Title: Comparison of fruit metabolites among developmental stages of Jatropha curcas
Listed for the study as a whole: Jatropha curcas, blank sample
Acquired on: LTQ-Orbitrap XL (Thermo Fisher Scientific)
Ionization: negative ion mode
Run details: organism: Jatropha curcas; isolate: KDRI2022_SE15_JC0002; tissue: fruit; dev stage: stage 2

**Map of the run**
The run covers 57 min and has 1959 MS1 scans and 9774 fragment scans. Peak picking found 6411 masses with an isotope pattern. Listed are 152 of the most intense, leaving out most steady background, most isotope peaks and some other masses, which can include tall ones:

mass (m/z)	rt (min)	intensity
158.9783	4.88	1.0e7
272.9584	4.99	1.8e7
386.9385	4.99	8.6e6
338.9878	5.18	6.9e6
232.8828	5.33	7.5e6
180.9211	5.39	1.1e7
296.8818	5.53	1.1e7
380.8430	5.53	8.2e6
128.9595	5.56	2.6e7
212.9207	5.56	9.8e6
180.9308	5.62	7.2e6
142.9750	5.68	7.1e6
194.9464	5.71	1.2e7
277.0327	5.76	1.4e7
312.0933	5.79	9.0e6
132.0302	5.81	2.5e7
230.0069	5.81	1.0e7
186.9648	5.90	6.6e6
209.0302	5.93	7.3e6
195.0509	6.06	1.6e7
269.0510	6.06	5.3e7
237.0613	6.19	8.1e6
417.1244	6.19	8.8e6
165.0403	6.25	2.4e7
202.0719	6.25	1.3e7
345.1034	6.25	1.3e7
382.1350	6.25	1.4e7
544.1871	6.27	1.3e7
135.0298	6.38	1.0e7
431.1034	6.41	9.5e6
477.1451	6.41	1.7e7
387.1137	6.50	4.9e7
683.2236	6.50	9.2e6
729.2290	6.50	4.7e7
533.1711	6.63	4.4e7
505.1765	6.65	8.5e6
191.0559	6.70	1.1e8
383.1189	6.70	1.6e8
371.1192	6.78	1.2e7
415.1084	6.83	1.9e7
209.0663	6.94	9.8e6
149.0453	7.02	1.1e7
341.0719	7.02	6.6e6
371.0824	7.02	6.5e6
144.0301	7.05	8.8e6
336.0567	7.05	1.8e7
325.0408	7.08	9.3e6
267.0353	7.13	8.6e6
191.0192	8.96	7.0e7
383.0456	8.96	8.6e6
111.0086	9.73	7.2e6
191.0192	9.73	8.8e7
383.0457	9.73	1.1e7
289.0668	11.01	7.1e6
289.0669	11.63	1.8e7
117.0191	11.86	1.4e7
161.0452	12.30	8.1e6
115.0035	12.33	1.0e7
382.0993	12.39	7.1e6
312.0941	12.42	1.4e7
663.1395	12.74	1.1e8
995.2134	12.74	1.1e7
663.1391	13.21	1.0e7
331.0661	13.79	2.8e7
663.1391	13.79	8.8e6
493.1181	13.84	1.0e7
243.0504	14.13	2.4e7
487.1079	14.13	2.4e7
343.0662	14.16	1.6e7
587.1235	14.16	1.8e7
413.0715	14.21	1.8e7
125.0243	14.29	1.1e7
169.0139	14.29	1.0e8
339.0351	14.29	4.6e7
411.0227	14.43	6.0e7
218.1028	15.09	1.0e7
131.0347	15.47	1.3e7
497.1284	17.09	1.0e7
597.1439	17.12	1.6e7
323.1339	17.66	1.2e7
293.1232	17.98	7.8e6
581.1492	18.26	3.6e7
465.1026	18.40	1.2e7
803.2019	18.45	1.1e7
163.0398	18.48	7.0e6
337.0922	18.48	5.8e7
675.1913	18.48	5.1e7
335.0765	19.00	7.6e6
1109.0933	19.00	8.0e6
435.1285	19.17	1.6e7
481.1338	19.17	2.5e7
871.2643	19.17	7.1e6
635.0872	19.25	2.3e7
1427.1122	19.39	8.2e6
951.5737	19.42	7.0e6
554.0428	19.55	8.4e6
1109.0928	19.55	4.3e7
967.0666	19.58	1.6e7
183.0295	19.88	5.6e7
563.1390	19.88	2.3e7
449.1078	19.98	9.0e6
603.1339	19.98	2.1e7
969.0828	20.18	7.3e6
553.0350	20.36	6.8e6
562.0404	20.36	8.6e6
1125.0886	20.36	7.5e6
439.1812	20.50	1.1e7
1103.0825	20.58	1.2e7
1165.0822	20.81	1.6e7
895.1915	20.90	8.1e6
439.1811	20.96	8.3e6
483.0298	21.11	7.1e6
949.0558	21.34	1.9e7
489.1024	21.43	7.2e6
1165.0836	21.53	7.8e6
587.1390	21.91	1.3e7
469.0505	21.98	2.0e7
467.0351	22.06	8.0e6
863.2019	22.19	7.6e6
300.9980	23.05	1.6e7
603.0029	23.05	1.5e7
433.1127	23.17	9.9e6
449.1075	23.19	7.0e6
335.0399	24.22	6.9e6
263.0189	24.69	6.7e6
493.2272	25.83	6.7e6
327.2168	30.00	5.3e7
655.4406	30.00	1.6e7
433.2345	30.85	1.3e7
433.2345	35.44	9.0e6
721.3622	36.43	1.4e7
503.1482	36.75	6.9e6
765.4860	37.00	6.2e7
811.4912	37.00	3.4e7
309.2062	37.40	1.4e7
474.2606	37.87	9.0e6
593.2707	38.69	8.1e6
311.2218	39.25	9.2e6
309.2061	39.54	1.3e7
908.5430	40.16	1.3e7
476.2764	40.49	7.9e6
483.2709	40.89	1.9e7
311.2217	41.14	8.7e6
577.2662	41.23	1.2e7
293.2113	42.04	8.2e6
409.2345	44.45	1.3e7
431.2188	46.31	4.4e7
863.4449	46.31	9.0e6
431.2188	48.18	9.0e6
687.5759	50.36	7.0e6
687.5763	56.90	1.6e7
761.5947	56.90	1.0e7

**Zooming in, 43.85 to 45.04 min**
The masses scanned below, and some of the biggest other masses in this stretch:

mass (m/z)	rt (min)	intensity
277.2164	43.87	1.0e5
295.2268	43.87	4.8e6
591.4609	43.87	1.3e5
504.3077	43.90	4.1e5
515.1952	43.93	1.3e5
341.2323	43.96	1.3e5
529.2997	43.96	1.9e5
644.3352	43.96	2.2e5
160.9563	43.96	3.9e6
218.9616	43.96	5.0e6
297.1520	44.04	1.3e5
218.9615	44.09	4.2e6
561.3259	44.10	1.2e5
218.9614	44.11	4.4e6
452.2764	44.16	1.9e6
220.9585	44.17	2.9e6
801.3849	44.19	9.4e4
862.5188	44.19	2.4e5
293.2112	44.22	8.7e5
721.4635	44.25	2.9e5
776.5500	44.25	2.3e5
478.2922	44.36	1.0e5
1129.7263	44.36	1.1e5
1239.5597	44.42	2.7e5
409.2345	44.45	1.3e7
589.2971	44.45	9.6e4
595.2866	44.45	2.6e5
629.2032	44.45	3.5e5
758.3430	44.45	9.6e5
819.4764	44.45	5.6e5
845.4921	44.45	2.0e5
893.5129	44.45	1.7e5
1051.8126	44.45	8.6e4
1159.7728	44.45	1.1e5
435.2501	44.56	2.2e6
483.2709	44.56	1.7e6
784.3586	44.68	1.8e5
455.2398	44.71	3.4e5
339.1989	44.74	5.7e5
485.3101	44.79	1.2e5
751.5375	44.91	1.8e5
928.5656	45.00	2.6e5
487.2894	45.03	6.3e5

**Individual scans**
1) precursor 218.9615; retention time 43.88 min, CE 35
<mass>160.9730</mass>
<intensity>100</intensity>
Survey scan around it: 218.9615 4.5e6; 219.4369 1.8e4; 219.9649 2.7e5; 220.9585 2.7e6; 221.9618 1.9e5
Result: Tentative composition C8H5Cl2O3-. Much of the strong signal is not assigned to this ion.

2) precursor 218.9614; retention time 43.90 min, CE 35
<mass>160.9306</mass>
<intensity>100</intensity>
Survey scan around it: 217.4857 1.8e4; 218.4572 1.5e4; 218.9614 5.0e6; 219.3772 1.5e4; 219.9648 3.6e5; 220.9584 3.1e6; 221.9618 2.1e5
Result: The ion is C8H5Cl2O3-. This scan alone may not settle the call. Much of the strong signal is not assigned to this ion.

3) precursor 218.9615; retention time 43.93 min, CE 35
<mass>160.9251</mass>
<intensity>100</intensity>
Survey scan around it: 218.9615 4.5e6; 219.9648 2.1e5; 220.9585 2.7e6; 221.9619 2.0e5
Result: Tentative composition C8H5Cl2O3-. This scan alone may not settle the call. Much of the strong signal is not assigned to this ion.

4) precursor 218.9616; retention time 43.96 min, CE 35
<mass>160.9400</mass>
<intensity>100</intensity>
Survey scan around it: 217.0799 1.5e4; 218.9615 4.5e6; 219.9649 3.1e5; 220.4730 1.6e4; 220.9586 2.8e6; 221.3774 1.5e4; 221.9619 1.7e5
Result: The ion is C8H5Cl2O3-. This scan alone may not settle the call. Much of the strong signal is not assigned to this ion.

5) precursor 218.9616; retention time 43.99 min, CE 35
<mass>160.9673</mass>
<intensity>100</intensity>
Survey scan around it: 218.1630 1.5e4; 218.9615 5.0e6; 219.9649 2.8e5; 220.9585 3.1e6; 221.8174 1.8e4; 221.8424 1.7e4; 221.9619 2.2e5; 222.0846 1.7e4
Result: The ion is C8H5Cl2O3-. This scan alone may not settle the call. Much of the strong signal is not assigned to this ion.

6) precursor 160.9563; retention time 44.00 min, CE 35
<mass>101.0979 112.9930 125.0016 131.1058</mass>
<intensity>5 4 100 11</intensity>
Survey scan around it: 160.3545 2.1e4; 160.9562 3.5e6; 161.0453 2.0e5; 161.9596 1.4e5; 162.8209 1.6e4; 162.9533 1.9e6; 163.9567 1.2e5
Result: Tentative composition C6H3Cl2O-. This scan alone may not settle the call. Much of the strong signal is not assigned to this ion.

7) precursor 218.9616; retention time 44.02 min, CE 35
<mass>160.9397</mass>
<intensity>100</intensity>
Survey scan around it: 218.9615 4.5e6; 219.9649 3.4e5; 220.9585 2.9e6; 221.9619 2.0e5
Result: The ion is C8H5Cl2O3-. This scan alone may not settle the call. Much of the strong signal is not assigned to this ion.

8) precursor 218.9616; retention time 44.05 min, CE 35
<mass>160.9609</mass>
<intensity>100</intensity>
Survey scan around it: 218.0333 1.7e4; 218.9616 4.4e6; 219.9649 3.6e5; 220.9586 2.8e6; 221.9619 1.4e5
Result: The ion is C8H5Cl2O3-. Much of the strong signal is not assigned to this ion.

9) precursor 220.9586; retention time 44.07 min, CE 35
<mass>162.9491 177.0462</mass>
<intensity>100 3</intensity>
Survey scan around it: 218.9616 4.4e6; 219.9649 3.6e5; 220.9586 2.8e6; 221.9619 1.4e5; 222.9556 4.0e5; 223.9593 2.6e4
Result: The ion is C8H5Cl2O3-. What was isolated is the M+2 isotope of that ion.

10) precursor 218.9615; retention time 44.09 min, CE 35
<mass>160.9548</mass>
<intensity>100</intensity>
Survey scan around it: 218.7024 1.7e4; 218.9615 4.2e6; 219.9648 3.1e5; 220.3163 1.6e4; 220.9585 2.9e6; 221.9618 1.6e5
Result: The ion is C8H5Cl2O3-. Much of the strong signal is not assigned to this ion.

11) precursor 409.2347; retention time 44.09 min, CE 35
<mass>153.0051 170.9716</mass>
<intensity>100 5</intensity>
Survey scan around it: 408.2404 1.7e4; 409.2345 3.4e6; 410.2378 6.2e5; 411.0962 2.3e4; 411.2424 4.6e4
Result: Tentative composition C19H38O7P-.

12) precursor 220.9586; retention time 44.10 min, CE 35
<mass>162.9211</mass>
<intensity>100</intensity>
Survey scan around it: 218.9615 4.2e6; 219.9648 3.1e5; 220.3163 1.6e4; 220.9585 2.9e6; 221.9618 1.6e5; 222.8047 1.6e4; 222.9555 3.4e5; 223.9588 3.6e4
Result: Reads as inorganic or metal-containing ion. This scan alone may not settle the call.

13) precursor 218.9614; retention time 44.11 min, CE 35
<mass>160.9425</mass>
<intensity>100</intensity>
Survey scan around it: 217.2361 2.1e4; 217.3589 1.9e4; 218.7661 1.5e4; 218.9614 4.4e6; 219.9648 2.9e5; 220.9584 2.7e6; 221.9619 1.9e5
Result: The ion is C8H5Cl2O3-. This scan alone may not settle the call. Much of the strong signal is not assigned to this ion.

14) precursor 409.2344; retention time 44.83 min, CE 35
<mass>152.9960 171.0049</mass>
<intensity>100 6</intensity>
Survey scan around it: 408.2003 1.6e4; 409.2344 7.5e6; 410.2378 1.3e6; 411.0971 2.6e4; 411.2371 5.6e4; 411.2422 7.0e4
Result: Probably LPA 16:0, C19H39O7P, as [M-H]-.
Fragment ions:
  171.0049: C3H8O6P-
  152.9960: C3H6O5P-

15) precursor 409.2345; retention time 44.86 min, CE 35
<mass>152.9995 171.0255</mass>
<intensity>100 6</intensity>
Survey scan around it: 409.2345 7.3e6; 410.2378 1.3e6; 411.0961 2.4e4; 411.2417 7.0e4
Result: Tentative composition C19H38O7P-. This scan alone may not settle the call. Much of the strong signal is not assigned to this ion.

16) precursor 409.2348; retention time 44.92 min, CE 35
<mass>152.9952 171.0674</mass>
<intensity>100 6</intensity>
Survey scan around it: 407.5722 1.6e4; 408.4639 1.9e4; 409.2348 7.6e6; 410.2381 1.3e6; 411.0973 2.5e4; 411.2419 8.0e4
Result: A weak lead: LPA 16:0, C19H39O7P, [M-H]-.
Fragment ions:
  171.0674: C8H11O4-
  152.9952: C3H6O5P-

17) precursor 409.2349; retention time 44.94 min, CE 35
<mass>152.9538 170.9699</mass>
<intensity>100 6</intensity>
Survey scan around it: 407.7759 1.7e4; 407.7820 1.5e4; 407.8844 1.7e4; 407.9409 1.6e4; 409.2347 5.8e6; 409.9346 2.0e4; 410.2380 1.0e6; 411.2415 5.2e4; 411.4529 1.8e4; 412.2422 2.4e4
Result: Tentative composition C19H38O7P-. This scan alone may not settle the call. Much of the strong signal is not assigned to this ion.

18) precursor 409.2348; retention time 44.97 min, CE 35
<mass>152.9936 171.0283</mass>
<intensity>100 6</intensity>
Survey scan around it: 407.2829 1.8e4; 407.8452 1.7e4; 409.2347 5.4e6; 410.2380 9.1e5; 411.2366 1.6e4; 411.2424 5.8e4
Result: Tentative composition C19H38O7P-. Much of the strong signal is not assigned to this ion.

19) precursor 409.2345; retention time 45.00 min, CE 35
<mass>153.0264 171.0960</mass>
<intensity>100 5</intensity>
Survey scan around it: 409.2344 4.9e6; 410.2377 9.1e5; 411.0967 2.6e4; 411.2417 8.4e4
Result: Tentative composition C19H38O7P-. This scan alone may not settle the call. Much of the strong signal is not assigned to this ion.

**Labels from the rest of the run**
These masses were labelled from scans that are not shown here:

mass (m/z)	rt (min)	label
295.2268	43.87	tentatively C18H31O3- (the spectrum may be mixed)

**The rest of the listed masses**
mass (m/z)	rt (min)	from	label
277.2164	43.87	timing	probably [M-H-H2O]- of the molecule that gives 295.2268 (tentatively C18H32O3)
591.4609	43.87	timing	probably [2M-H]- of the molecule that gives 295.2268 (tentatively C18H32O3)
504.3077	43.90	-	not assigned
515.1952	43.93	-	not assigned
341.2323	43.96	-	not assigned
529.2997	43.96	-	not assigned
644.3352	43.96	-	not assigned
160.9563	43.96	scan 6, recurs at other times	tentatively C6H3Cl2O- (the spectrum may be mixed) (perhaps background, or a peak's tail)
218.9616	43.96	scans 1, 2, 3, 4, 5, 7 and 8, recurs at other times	tentatively C8H5Cl2O3- (the spectrum may be mixed) (perhaps background, or a peak's tail)
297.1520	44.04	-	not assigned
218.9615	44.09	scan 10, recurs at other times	probably C8H5Cl2O3- (the spectrum may be mixed) (perhaps background, or a peak's tail)
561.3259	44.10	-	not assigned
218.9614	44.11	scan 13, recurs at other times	probably C8H5Cl2O3- (the spectrum may be mixed) (perhaps background, or a peak's tail)
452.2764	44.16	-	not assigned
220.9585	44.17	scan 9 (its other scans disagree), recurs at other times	perhaps an isotope peak of C8H5Cl2O3- (perhaps background, or a peak's tail)
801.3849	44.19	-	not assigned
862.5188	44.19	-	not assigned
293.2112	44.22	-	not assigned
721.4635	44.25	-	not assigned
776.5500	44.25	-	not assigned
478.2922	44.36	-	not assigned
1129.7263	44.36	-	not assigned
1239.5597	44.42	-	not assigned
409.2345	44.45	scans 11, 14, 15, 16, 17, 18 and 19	likely LPA 16:0, C19H39O7P [M-H]-
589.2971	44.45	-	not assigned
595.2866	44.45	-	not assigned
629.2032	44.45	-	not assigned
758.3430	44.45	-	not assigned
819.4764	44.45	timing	probably [2M-H]- of the molecule that gives 409.2345 (likely LPA 16:0)
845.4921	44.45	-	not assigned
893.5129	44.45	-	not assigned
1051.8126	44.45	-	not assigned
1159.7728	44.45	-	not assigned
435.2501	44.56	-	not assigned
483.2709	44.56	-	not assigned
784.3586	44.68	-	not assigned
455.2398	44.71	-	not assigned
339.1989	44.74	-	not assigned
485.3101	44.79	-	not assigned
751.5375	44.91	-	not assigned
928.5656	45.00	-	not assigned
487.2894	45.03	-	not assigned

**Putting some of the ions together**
- At 43.87 min, 3 masses probably come from one molecule, C18H32O3: 295.2268 [M-H]-, 277.2164 [M-H-H2O]- and 591.4609 [2M-H]-.
- At 44.45 min, 2 masses probably come from one molecule, likely LPA 16:0 (C19H39O7P): 409.2345 [M-H]- and 819.4764 [2M-H]-.